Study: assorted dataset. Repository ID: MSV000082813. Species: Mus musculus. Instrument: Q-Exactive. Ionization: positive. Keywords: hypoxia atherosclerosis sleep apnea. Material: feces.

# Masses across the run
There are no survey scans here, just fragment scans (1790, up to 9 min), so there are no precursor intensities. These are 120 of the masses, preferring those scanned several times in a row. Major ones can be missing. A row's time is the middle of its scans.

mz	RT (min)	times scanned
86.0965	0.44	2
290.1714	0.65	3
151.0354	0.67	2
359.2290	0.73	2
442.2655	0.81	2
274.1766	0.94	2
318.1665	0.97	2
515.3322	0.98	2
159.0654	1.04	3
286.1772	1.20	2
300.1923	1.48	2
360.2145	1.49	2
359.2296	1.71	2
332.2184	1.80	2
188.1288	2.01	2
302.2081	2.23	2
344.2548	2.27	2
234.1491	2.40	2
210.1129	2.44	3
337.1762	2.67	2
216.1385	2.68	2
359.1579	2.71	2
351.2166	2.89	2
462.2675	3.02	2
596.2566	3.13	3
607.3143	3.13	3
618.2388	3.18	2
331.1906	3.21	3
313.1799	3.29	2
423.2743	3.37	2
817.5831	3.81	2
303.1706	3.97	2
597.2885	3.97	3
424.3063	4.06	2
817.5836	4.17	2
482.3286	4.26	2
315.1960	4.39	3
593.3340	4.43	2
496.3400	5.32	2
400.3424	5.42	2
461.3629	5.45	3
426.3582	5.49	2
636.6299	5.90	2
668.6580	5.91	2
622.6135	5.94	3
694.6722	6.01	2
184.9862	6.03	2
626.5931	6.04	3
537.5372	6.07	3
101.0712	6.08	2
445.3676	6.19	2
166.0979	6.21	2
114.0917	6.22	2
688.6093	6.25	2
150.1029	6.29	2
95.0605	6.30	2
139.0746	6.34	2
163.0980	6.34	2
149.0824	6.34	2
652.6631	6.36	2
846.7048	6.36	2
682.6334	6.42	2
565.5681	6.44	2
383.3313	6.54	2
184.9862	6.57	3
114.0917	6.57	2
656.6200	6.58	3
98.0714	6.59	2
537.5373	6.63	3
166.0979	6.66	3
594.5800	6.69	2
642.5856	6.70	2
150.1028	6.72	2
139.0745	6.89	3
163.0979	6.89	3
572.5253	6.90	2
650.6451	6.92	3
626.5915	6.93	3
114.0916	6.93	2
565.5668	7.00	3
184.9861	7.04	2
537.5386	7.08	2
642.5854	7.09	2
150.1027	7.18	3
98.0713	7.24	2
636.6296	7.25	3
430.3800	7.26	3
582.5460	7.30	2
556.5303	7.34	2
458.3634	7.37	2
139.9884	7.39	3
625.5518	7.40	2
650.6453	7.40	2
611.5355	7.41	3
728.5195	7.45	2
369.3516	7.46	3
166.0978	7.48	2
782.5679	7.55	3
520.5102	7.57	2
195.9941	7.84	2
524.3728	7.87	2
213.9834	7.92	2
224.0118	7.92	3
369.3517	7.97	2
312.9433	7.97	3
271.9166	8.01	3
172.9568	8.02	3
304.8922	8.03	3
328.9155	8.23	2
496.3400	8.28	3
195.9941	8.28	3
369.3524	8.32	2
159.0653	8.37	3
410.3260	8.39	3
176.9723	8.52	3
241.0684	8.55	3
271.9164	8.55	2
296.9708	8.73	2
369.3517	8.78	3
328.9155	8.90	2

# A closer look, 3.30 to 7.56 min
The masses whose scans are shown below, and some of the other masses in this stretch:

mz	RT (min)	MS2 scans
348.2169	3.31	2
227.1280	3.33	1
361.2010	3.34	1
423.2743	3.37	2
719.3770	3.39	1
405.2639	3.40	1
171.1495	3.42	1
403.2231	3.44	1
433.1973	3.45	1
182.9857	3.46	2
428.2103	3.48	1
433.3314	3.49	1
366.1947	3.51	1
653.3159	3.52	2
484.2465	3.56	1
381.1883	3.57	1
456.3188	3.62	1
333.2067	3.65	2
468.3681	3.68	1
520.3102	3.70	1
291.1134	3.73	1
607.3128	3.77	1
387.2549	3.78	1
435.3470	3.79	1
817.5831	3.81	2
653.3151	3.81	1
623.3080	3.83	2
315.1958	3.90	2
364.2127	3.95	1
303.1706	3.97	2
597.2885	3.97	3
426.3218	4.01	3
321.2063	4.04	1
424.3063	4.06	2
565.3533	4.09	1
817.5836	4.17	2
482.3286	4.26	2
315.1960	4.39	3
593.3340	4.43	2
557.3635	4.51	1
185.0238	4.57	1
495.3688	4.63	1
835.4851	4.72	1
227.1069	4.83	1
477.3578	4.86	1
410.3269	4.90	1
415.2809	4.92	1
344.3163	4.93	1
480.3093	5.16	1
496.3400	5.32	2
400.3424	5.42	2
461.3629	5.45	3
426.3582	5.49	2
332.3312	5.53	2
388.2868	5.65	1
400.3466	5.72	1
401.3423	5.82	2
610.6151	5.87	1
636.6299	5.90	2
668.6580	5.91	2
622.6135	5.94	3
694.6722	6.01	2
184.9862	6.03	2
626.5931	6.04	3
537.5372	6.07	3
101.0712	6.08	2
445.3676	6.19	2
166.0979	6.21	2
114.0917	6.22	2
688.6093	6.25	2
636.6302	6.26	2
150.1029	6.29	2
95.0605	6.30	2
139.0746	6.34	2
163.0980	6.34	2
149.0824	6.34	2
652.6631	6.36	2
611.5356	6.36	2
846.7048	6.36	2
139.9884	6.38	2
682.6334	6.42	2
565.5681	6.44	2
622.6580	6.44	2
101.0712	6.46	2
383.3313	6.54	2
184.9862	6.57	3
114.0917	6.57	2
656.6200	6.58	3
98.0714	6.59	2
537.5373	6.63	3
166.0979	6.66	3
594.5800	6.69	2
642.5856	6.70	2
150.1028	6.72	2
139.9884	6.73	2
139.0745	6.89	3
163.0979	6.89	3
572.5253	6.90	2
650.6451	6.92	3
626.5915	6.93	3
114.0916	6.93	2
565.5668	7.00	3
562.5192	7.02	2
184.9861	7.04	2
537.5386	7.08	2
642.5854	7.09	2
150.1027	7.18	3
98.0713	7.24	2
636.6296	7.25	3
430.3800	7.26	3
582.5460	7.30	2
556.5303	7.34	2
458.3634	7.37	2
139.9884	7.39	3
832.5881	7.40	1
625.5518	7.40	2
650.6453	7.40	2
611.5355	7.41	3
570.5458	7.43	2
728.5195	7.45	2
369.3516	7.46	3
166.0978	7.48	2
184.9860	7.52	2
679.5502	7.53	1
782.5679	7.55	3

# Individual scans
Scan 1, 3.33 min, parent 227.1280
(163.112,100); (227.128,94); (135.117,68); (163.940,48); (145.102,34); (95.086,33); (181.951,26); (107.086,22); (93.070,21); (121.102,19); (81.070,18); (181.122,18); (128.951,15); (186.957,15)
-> Ion C12H19O4+, likely [M+H]+ of C12H18O4; structure open. Estimated probability 0.87.
Peaks:
227.128: precursor
181.122: C11H17O2+ (loss of CH2O2)
163.112: C11H15O+ (loss of CH2O2 + H2O)
145.102: C11H13+
135.117: C10H15+ (loss of C2H4O4)
121.102: C9H13+
107.086: C8H11+
95.086: C7H11+
93.070: C7H9+
81.070: C6H9+

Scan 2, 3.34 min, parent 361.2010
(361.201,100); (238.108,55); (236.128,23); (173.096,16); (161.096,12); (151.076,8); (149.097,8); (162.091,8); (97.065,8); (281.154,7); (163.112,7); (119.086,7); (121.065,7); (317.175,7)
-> Composition C21H29O5+; not identified further. Estimated probability 0.98.
Peaks:
361.201: precursor
317.175: C19H25O4+ (loss of C2H4O)
281.154: C19H21O2+
173.096: C12H13O+
163.112: C11H15O+
161.096: C11H13O+
151.076: C9H11O2+
149.097: C10H13O+
121.065: C8H9O+
119.086: C9H11+
97.065: C6H9O+
Ranked candidates for C21H28O5 [M+H]+:
CC12OCC3OC4=C5CC=C6CC(O)C(O)CC6(C)C5CCC4(CO1)C32, p=0.08
CC1OC2C(=O)C3C(CC=C4CC(O)C(O)CC43C)C3C(=O)CC1C23C, p=0.05
other, p=0.87

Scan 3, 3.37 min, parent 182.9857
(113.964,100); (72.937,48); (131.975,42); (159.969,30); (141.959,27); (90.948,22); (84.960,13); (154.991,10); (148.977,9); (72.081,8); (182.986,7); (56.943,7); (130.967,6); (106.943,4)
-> Likely inorganic or metal-containing ion. Estimated probability 0.80.

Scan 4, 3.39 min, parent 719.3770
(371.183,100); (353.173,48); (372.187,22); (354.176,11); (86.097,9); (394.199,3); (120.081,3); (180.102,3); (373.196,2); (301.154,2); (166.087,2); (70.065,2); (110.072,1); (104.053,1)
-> Ion formula probably C40H56NaO10+. Estimated probability 0.88.
Peaks:
371.183: C20H28NaO5+
353.173: C20H26NaO4+

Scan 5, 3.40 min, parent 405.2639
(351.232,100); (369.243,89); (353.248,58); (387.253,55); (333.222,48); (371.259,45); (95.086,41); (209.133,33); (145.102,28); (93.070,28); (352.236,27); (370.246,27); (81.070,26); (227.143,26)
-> Mass differences fit H2O to 387.253, 2 H2O to 369.243, 3 H2O to 351.232. By mass alone: 145.102 C11H13+, 95.086 C7H11+, 93.070 C7H9+, 81.070 C6H9+.

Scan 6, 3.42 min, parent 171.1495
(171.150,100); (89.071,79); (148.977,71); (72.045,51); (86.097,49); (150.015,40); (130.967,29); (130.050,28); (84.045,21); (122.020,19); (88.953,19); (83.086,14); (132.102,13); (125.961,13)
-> Composition C9H19N2O+; not identified further. A better scan would help confirm this.

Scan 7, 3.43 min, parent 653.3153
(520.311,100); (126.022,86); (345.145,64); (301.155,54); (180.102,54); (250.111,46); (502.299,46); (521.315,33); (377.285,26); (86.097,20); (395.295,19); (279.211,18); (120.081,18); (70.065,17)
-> By mass alone: 120.081 C8H10N+, 86.097 C5H12N+, 70.065 C4H8N+.

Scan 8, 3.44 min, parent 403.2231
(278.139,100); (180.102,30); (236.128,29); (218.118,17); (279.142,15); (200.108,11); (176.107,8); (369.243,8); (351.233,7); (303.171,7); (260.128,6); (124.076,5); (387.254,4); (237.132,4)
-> Ion C22H31N2O5+, likely [M+H]+ of C22H30N2O5; structure open. This ion alone may not settle the call. Estimated probability 0.78.
Peaks:
303.171: C17H23N2O3+
278.139: C15H20NO4+
260.128: C15H18NO3+
236.128: C13H18NO3+
218.118: C13H16NO2+
200.108: C13H14NO+
180.102: C10H14NO2+
176.107: C11H14NO+
124.076: C7H10NO+

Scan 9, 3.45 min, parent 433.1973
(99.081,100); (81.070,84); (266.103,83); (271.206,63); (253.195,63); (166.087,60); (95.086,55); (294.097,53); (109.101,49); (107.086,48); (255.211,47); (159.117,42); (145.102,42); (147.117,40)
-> Ion formula probably C22H29N2O7+. A better scan would help confirm this. Estimated probability 0.90.
Peaks:
294.097: C14H16NO6+
271.206: C19H27O+
266.103: C13H16NO5+
255.211: C19H27+
253.195: C19H25+
166.087: C9H12NO2+
159.117: C12H15+
147.117: C11H15+
145.102: C11H13+
109.101: C8H13+
107.086: C8H11+
99.081: C6H11O+
95.086: C7H11+
81.070: C6H9+

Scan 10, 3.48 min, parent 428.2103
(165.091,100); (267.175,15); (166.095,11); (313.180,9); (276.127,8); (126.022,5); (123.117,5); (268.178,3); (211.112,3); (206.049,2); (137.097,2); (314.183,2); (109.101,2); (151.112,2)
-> Composition C21H34NO6S+; not identified further. Estimated probability 0.95.
Peaks:
313.180: C20H25O3+
276.127: C12H22NO4S+
267.175: C19H23O+
165.091: C10H13O2+
126.022: C2H8NO3S+
123.117: C9H15+

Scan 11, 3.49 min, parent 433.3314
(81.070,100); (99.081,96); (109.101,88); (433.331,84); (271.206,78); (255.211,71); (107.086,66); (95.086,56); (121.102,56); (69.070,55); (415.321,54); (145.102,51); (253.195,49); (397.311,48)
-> Composition C27H45O4+; not identified further. Estimated probability 1.00.
Peaks:
433.331: precursor
415.321: C27H43O3+ (loss of H2O)
397.311: C27H41O2+ (loss of 2 H2O)
271.206: C19H27O+
255.211: C19H27+
145.102: C11H13+
121.102: C9H13+
109.101: C8H13+
107.086: C8H11+
99.081: C6H11O+
95.086: C7H11+
81.070: C6H9+
69.070: C5H9+

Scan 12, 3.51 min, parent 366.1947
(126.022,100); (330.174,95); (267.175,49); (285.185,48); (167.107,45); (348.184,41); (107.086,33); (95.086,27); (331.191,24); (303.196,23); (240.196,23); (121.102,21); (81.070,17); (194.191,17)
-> Ion C16H32NO6S+, likely [M+H]+ of C16H31NO6S; structure open. Estimated probability 0.95.
Peaks:
348.184: C16H30NO5S+ (loss of H2O)
330.174: C16H28NO4S+ (loss of 2 H2O)
240.196: C14H26NO2+
194.191: C13H24N+
167.107: C10H15O2+
126.022: C2H8NO3S+
121.102: C9H13+
107.086: C8H11+
95.086: C7H11+
81.070: C6H9+
Ranked candidates for C16H31NO6S [M+H]+:
O=C(O)CCCCCCCCCCCCC(=O)NCCS(=O)(=O)O (in silico), p=0.18
other, p=0.82

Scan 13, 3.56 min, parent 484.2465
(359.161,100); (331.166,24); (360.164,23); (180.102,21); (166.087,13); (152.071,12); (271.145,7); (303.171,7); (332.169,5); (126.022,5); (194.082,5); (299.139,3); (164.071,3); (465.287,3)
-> Ion C26H34N3O6+, likely [M+H]+ of C26H33N3O6; structure open. Estimated probability 0.93.
Peaks:
359.161: C19H23N2O5+
331.166: C18H23N2O4+
303.171: C17H23N2O3+
271.145: C16H19N2O2+
194.082: C10H12NO3+
180.102: C10H14NO2+
166.087: C9H12NO2+
152.071: C8H10NO2+

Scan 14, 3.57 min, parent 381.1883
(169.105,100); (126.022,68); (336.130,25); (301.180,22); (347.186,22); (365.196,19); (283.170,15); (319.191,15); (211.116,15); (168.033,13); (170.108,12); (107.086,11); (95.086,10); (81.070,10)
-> Mass differences fit C2H7N to 336.130. By mass alone: 107.086 C8H11+, 95.086 C7H11+, 81.070 C6H9+.

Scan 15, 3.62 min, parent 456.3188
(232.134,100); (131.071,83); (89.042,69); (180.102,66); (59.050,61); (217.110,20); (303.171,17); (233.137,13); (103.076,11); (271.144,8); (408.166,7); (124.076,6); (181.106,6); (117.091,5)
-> Ion formula probably C21H46NO9+. Estimated probability 0.88.
Peaks:
232.134: C14H18NO2+
217.110: C13H15NO2+•
180.102: C10H14NO2+
131.071: C6H11O3+
117.091: C6H13O2+
103.076: C5H11O2+
59.050: C3H7O+

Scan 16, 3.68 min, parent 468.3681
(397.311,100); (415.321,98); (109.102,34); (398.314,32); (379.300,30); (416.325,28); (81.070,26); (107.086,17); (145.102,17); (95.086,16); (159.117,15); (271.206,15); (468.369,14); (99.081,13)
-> C27H46O5, [M+NH4]+: trihydroxycholestanoic acid or an isomer (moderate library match). CC(CCCC(C)C1CCC2C3C(O)CC4CC(O)CCC4(C)C3CC(O)C12C)C(=O)O Ambiguous: CCC1C(O)C2C(CC(O)C3(C)C(C(C)CC(C)C(=O)O)CCC23)C2(C)CCC(O)CC12 fits too.
Peaks:
468.369: precursor
415.321: C27H43O3+ (loss of 2 H2O + NH3)
397.311: C27H41O2+
379.300: C27H39O+
159.117: C12H15+
145.102: C11H13+
109.102: C8H13+
107.086: C8H11+
95.086: C7H11+
81.070: C6H9+

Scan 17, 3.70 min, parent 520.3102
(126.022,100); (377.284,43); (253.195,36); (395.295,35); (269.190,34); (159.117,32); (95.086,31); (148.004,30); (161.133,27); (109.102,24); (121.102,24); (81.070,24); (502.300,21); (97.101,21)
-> Formula only (level 4): ion C29H46NO5S+; adduct uncertain.
Peaks:
502.300: C29H44NO4S+ (loss of H2O)
395.295: C27H39O2+
377.284: C27H37O+
269.190: C19H25O+
253.195: C19H25+
161.133: C12H17+
159.117: C12H15+
126.022: C2H8NO3S+
121.102: C9H13+
109.102: C8H13+
97.101: C7H13+
95.086: C7H11+
81.070: C6H9+

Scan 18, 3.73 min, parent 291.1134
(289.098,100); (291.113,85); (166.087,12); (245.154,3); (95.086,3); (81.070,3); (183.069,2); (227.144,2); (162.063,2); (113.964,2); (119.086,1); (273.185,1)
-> C18H15N2O2+ fits the precursor's mass; [M+H]+ of C18H14N2O2. Structure not assigned.

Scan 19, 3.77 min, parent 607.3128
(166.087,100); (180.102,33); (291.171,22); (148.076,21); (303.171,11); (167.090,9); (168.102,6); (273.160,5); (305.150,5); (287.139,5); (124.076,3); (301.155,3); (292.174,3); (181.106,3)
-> Composition C33H43N4O7+; not identified further. Estimated probability 0.97.
Peaks:
305.150: C16H21N2O4+
303.171: C17H23N2O3+
291.171: C16H23N2O3+
287.139: C16H19N2O3+
273.160: C16H21N2O2+
180.102: C10H14NO2+
168.102: C9H14NO2+
166.087: C9H12NO2+
148.076: C9H10NO+

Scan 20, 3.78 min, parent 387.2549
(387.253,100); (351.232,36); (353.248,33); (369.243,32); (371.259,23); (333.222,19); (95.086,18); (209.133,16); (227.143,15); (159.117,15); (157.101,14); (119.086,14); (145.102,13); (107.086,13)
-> Composition C24H35O4+; not identified further. Estimated probability 1.00.
Peaks:
387.253: precursor
369.243: C24H33O3+ (loss of H2O)
351.232: C24H31O2+ (loss of 2 H2O)
333.222: C24H29O+ (loss of 3 H2O)
227.143: C16H19O+
209.133: C16H17+
159.117: C12H15+
157.101: C12H13+
145.102: C11H13+
119.086: C9H11+
107.086: C8H11+
95.086: C7H11+

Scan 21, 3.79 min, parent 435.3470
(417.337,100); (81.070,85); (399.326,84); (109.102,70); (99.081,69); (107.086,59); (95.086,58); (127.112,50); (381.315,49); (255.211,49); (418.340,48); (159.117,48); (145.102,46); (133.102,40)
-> Composition C27H47O4+; not identified further. Estimated probability 1.00. Likely class: Steroids and steroid derivatives.
Peaks:
417.337: C27H45O3+ (loss of H2O)
399.326: C27H43O2+ (loss of 2 H2O)
381.315: C27H41O+ (loss of 3 H2O)
159.117: C12H15+
145.102: C11H13+
133.102: C10H13+
127.112: C8H15O+
109.102: C8H13+
107.086: C8H11+
99.081: C6H11O+
95.086: C7H11+
81.070: C6H9+

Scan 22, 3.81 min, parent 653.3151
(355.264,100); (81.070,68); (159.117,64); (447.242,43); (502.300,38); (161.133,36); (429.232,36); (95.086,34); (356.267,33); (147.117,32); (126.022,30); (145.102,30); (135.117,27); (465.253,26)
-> By mass alone: 161.133 C12H17+, 159.117 C12H15+, 147.117 C11H15+, 145.102 C11H13+, 135.117 C10H15+, 95.086 C7H11+, 81.070 C6H9+.

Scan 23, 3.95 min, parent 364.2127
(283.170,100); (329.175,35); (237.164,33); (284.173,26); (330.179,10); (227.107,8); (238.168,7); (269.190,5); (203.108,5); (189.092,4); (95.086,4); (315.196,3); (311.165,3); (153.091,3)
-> Ion C20H30NO5+, likely [M+NH4]+ of C20H26O5; structure open. Estimated probability 0.98.
Peaks:
329.175: C20H25O4+ (loss of H2O + NH3)
283.170: C19H23O2+
269.190: C19H25O+ (loss of CH5NO4)
237.164: C18H21+
203.108: C13H15O2+
189.092: C12H13O2+
Ranked candidates for C20H26O5 [M+NH4]+:
CC(C(=O)O)c1ccc2c(c1)C(O)CC1C(C)(C(=O)O)CCCC21C (in silico), p=0.08
CC(CO)c1ccc2c(c1)C(=O)CC1C(C)(C(=O)O)CCC(O)C21C, p=0.05
other, p=0.87

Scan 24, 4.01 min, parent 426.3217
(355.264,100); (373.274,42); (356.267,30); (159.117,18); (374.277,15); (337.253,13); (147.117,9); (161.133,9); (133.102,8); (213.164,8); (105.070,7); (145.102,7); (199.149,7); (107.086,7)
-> [M+NH4]+ of C24H40O5: Muricholic acid, CC(CCC(=O)O)C1CCC2C3C(O)C(O)C4CC(O)CCC4(C)C3CCC12C, or an isomer much like it. Estimated probability 0.95.
Peaks:
373.274: C24H37O3+ (loss of 2 H2O + NH3)
355.264: C24H35O2+
337.253: C24H33O+
213.164: C16H21+
199.149: C15H19+
161.133: C12H17+
159.117: C12H15+
147.117: C11H15+
145.102: C11H13+
133.102: C10H13+
107.086: C8H11+
105.070: C8H9+
Ranked candidates for C24H40O5 [M+NH4]+:
Muricholic acid, CC(CCC(=O)O)C1CCC2C3C(O)C(O)C4CC(O)CCC4(C)C3CCC12C, p=0.47
CC(CCC(=O)O)C1CCC2C3C(O)CC4CC(O)CCC4(C)C3C(O)CC12C, p=0.05
other, p=0.48

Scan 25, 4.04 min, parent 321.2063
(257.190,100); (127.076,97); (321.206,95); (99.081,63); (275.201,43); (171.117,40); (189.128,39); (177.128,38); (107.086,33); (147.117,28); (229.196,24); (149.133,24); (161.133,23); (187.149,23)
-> Ion C19H29O4+, likely [M+H]+ of C19H28O4; structure open. Estimated probability 0.72.
Peaks:
321.206: precursor
275.201: C18H27O2+ (loss of CH2O2)
257.190: C18H25O+ (loss of CH2O2 + H2O)
229.196: C17H25+ (loss of C2H4O4)
189.128: C13H17O+
187.149: C14H19+
177.128: C12H17O+
171.117: C13H15+
161.133: C12H17+
149.133: C11H17+
147.117: C11H15+
127.076: C7H11O2+
107.086: C8H11+
99.081: C6H11O+

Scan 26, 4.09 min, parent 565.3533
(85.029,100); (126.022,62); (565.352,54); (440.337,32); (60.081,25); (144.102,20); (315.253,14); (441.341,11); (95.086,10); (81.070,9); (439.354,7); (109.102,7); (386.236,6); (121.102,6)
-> Ion C27H53N2O8S+, likely [M+H]+ of C27H52N2O8S; structure open. Estimated probability 0.94. Likely class: Fatty Acyls.
Peaks:
565.352: precursor
440.337: C25H46NO5+
439.354: C25H47N2O4+
386.236: C20H36NO4S+
315.253: C18H35O4+
144.102: C7H14NO2+
126.022: C2H8NO3S+
121.102: C9H13+
109.102: C8H13+
95.086: C7H11+
85.029: C4H5O2+
81.070: C6H9+
60.081: C3H10N+
Ranked candidates for C27H52N2O8S [M+H]+:
C[N+](C)(C)CC(CC(=O)[O-])OC(=O)CCCCCCCCCCCCCCCCC(=O)NCCS(=O)(=O)O (in silico), p=0.22
other, p=0.78

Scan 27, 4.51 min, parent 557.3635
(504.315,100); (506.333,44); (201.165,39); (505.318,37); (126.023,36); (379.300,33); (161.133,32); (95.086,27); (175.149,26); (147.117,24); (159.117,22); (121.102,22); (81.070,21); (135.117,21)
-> Ion C29H53N2O6S+, likely [M+NH4]+ of C29H49NO6S; structure open. Estimated probability 0.81. Likely class: Steroids and steroid derivatives.
Peaks:
504.315: C29H46NO4S+ (loss of 2 H2O + NH3)
201.165: C15H21+
175.149: C13H19+
161.133: C12H17+
159.117: C12H15+
147.117: C11H15+
135.117: C10H15+
126.023: C2H8NO3S+
121.102: C9H13+
95.086: C7H11+
81.070: C6H9+

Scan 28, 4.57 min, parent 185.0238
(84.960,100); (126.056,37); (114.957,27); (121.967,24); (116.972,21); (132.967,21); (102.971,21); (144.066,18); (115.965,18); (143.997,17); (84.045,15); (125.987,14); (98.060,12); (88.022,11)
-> Likely calcium adduct ion: CaC5H9N2O3+. Estimated probability 0.68.

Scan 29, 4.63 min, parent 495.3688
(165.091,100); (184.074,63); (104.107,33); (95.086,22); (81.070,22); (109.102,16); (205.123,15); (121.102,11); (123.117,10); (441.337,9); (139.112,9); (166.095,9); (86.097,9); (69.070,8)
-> By mass alone: 139.112 C9H15O+, 123.117 C9H15+, 121.102 C9H13+, 109.102 C8H13+, 104.107 C5H14NO+, 95.086 C7H11+, 86.097 C5H12N+, 81.070 C6H9+, 69.070 C5H9+.

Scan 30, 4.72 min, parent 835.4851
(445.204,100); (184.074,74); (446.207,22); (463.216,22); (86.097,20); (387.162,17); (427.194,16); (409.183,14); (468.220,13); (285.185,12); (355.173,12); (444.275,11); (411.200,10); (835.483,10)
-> By mass alone: 86.097 C5H12N+.

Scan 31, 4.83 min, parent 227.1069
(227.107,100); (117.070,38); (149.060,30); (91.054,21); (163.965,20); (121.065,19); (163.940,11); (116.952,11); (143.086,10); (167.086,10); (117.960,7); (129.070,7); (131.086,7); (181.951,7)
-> Composition C15H15O2+; not identified further. Estimated probability 0.97. Likely class: Stilbenes.
Peaks:
227.107: precursor
167.086: C13H11+ (loss of C2H4O2)
149.060: C9H9O2+ (loss of C6H6)
143.086: C11H11+ (loss of C4H4O2)
131.086: C10H11+ (loss of C5H4O2)
129.070: C10H9+ (loss of C5H6O2)
121.065: C8H9O+
117.070: C9H9+
91.054: C7H7+

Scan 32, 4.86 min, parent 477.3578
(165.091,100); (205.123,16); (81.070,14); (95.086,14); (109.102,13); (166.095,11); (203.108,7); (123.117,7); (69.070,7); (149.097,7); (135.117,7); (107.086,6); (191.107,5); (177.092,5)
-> Composition C29H49O5+; not identified further. Estimated probability 1.00.
Peaks:
205.123: C13H17O2+
203.108: C13H15O2+
191.107: C12H15O2+
177.092: C11H13O2+
165.091: C10H13O2+
149.097: C10H13O+
135.117: C10H15+
123.117: C9H15+
109.102: C8H13+
107.086: C8H11+
95.086: C7H11+
81.070: C6H9+
69.070: C5H9+

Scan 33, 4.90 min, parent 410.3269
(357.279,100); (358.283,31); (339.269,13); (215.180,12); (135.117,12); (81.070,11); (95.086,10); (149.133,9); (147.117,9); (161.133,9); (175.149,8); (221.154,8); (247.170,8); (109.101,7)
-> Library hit: Deoxycholic acid; C24H40O4; [M+NH4]+; C12CCC(C(C)CCC(=O)O)C1(C)C(O)CC1C2CCC2CC(O)CCC21C. Could also be ChenoDeoxyCholic acid (CC(CCC(=O)O)C1CCC2C3C(O)CC4CC(O)CCC4(C)C3CCC12C).
Peaks:
357.279: C24H37O2+ (loss of 2 H2O + NH3)
339.269: C24H35O+
221.154: C14H21O2+
215.180: C16H23+
175.149: C13H19+
161.133: C12H17+
149.133: C11H17+
147.117: C11H15+
135.117: C10H15+
109.101: C8H13+
95.086: C7H11+
81.070: C6H9+

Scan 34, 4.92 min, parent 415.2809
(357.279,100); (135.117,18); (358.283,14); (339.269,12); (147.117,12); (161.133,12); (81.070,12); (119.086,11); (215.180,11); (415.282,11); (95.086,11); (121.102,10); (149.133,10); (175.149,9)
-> Appears at about the same time as scan 33, and together they fit one molecule, C24H40O4, as [M+NH4]+ there and [M+Na]+ here. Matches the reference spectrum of Deoxycholic acid. Formula C24H40O4, ion [M+Na]+, structure CC(CCC(=O)O)C1CCC2C3CCC4CC(O)CCC4(C)C3CC(O)C12C. Could also be Isodeoxycholic acid (CC(CCC(=O)O)C1CCC2C3C(O)CC4CCCCC4(C)C3CC(O)C12C).
Peaks:
415.282: precursor
357.279: C24H37O2+
339.269: C24H35O+
215.180: C16H23+
175.149: C13H19+
161.133: C12H17+
149.133: C11H17+
147.117: C11H15+
135.117: C10H15+
121.102: C9H13+
119.086: C9H11+
95.086: C7H11+

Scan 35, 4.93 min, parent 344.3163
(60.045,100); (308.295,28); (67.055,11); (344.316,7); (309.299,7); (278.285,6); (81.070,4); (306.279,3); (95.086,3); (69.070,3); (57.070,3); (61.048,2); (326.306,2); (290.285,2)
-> Ion C20H42NO3+, likely [M+H]+ of C20H41NO3; structure open. Estimated probability 0.97.
Peaks:
344.316: precursor
308.295: C20H38NO+ (loss of 2 H2O)
278.285: C19H36N+
67.055: C5H7+
60.045: C2H6NO+

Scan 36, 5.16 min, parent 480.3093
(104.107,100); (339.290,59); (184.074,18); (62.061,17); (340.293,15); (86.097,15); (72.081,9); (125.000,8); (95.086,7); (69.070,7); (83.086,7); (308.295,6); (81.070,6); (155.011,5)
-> Composition C23H47NO7P+; not identified further. Estimated probability 1.00.
Peaks:
339.290: C21H39O3+
308.295: C20H38NO+
184.074: C5H15NO4P+
155.011: C3H8O5P+
125.000: C2H6O4P+
104.107: C5H14NO+
95.086: C7H11+
86.097: C5H12N+
83.086: C6H11+
81.070: C6H9+
72.081: C4H10N+
69.070: C5H9+
62.061: C2H8NO+

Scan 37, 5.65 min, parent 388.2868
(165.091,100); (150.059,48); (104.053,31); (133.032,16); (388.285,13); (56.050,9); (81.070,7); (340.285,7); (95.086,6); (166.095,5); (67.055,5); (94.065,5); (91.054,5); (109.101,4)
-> Ion formula probably C24H38NO3+. Estimated probability 0.71.
Peaks:
388.285: precursor
165.091: C10H13O2+
109.101: C8H13+
95.086: C7H11+
94.065: C6H8N+
91.054: C7H7+
81.070: C6H9+
67.055: C5H7+
56.050: C3H6N+

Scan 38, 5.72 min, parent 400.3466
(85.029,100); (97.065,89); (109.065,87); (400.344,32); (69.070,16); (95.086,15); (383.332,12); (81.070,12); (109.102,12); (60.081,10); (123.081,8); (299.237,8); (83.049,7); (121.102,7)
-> By mass alone: 123.081 C8H11O+, 121.102 C9H13+, 109.102 C8H13+, 109.065 C7H9O+, 97.065 C6H9O+, 95.086 C7H11+, 85.029 C4H5O2+, 83.049 C5H7O+, 81.070 C6H9+, 69.070 C5H9+, 60.081 C3H10N+.

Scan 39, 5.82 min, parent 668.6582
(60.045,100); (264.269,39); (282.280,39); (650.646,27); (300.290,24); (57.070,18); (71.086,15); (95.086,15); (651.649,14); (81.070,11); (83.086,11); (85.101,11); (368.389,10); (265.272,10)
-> Likely the lipid Cer 42:0;O3 (C42H85NO4, [M+H]+). Estimated probability 0.73.
Peaks:
650.646: C42H84NO3+ (loss of H2O)
368.389: C24H50NO+
300.290: C18H38NO2+
282.280: C18H36NO+
264.269: C18H34N+
95.086: C7H11+
85.101: C6H13+
83.086: C6H11+
81.070: C6H9+
71.086: C5H11+
60.045: C2H6NO+
57.070: C4H9+

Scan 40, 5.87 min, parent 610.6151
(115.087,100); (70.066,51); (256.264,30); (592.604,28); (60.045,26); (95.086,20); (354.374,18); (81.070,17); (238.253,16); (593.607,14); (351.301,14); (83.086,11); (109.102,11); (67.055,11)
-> Composition C39H80NO3+; not identified further. Estimated probability 0.99. Likely class: Sphingolipids.
Peaks:
592.604: C39H78NO2+ (loss of H2O)
354.374: C23H48NO+
256.264: C16H34NO+
238.253: C16H32N+
109.102: C8H13+
95.086: C7H11+
83.086: C6H11+
81.070: C6H9+
70.066: C4H8N+
67.055: C5H7+
60.045: C2H6NO+

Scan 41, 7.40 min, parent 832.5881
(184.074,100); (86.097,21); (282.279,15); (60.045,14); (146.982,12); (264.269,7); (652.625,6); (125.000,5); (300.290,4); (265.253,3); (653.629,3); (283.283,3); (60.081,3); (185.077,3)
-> Ion C48H83NO8P+, likely [M+H]+ of C48H82NO8P; structure open. Estimated probability 0.84. Likely class: Glycerophospholipids.
Peaks:
282.279: C18H36NO+
264.269: C18H34N+
184.074: C5H15NO4P+
125.000: C2H6O4P+
86.097: C5H12N+
60.045: C2H6NO+

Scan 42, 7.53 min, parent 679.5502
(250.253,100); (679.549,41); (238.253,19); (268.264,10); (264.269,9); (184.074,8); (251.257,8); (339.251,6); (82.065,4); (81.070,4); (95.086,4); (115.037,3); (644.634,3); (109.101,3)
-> Ion formula probably C39H76NaO7+. This ion alone may not settle the call. Some main peaks are unassigned, so the spectrum may be mixed.

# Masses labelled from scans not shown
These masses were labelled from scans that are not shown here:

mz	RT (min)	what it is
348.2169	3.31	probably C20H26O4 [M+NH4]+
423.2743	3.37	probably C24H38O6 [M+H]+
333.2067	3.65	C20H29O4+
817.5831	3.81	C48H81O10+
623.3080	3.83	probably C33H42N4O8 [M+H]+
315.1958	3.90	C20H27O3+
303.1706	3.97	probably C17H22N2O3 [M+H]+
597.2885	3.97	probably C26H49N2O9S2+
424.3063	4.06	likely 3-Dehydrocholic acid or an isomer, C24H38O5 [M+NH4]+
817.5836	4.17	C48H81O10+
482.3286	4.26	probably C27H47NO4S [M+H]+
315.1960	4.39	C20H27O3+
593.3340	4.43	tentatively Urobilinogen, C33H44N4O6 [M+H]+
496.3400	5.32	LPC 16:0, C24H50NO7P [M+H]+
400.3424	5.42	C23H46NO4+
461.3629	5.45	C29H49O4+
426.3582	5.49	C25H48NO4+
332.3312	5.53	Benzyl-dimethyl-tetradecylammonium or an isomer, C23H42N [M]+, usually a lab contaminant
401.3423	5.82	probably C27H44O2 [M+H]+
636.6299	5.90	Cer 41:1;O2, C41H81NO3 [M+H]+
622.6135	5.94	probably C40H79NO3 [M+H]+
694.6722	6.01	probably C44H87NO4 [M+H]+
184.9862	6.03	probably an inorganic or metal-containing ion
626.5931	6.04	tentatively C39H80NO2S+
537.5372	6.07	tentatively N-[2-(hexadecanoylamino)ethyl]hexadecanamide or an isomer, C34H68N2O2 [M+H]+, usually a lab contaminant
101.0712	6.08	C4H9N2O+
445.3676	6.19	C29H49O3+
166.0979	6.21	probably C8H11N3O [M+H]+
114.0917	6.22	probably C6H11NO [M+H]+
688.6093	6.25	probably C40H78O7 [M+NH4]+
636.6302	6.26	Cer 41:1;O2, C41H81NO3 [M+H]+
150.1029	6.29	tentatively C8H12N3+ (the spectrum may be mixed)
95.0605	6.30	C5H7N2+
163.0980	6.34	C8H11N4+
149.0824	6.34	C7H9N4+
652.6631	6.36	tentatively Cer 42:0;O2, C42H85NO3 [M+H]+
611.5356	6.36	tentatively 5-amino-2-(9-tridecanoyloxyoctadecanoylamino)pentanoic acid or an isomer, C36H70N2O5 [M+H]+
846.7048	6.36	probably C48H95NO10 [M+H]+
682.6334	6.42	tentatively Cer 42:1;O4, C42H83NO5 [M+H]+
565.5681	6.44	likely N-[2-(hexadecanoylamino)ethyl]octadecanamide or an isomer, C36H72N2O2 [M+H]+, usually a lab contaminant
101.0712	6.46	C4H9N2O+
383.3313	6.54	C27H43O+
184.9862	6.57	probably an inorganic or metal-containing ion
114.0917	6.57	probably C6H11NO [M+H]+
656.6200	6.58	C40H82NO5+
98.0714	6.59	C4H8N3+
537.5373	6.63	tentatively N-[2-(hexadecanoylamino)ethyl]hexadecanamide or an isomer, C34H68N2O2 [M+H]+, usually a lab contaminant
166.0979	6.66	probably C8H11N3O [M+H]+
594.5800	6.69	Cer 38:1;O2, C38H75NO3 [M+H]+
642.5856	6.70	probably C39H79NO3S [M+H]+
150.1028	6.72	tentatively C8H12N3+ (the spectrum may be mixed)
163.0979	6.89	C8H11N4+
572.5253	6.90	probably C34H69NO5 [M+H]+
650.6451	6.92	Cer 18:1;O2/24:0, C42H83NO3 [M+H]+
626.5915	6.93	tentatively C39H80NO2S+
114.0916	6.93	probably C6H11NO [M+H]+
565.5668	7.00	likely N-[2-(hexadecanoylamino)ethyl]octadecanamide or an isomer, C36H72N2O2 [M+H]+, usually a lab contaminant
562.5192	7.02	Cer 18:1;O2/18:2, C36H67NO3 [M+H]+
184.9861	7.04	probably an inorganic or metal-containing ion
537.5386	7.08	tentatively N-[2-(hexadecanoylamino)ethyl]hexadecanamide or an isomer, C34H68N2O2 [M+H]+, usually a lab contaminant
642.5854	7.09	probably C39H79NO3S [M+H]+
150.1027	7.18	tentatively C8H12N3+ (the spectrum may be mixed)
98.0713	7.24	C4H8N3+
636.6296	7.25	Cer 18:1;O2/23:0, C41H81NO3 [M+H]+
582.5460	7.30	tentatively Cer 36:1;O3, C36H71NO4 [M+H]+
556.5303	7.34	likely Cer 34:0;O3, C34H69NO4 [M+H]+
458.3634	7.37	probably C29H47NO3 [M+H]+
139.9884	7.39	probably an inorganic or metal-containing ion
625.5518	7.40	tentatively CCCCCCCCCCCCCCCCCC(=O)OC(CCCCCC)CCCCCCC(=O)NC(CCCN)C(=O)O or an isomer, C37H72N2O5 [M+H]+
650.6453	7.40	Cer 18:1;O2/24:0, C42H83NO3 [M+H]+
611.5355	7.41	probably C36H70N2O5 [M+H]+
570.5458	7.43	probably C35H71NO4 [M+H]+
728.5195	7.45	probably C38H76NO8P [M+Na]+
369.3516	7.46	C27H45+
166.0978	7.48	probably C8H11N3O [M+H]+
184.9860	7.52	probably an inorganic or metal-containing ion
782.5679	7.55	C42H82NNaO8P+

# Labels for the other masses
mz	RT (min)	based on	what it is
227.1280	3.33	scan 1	probably C12H18O4 [M+H]+
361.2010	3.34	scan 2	C21H29O5+
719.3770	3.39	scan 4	tentatively C40H56NaO10+
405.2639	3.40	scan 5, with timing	probably [M+H-H2O]+ of the molecule that gives 423.2743 (C24H38O6)
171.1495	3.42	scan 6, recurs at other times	probably C9H19N2O+ (perhaps background, or a peak's tail)
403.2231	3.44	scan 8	probably C22H30N2O5 [M+H]+
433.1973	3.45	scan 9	tentatively C22H29N2O7+
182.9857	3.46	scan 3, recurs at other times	probably an inorganic or metal-containing ion (perhaps background, or a peak's tail)
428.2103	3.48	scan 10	C21H34NO6S+
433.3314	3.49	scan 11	C27H45O4+
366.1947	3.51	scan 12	probably C16H31NO6S [M+H]+
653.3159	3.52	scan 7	not assigned
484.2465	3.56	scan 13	probably C26H33N3O6 [M+H]+
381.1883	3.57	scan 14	not assigned
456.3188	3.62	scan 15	tentatively C21H46NO9+
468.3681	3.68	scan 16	tentatively trihydroxycholestanoic acid or an isomer, C27H46O5 [M+NH4]+
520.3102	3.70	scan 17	C29H46NO5S+
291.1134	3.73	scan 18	probably C18H14N2O2 [M+H]+
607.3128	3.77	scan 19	C33H43N4O7+
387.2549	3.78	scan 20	C24H35O4+
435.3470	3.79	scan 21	C27H47O4+
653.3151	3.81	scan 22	not assigned
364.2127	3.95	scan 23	probably C20H26O5 [M+NH4]+
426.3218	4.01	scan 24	Muricholic acid or an isomer, C24H40O5 [M+NH4]+
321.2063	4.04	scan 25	probably C19H28O4 [M+H]+
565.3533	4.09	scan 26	probably C27H52N2O8S [M+H]+
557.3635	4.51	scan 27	probably C29H49NO6S [M+NH4]+
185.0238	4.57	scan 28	probably a calcium adduct ion
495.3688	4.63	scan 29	not assigned
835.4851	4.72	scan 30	not assigned
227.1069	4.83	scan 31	C15H15O2+
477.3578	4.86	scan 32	C29H49O5+
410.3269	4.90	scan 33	putatively Deoxycholic acid or an isomer, C24H40O4 [M+NH4]+
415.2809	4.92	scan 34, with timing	probably [M+Na]+ of the molecule that gives 410.3269 (putatively Deoxycholic acid or an isomer)
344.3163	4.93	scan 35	probably C20H41NO3 [M+H]+
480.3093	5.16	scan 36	C23H47NO7P+
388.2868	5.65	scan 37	tentatively C24H38NO3+
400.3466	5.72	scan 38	not assigned
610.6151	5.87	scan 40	C39H80NO3+
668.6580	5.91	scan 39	likely Cer 42:0;O3, C42H85NO4 [M+H]+
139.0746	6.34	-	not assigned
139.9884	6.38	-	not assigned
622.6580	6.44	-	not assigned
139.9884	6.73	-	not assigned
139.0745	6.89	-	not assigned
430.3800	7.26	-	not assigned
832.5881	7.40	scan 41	probably C48H82NO8P [M+H]+
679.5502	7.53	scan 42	tentatively C39H76NaO7+ (the spectrum may be mixed)

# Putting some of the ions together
- At 3.37 min, 2 masses probably come from one molecule, C24H38O6: 423.2743 [M+H]+ and 405.2639 [M+H-H2O]+.
- At 4.90 min, 2 masses probably come from one molecule, putatively Deoxycholic acid or an isomer (C24H40O4): 410.3269 [M+NH4]+ and 415.2809 [M+Na]+.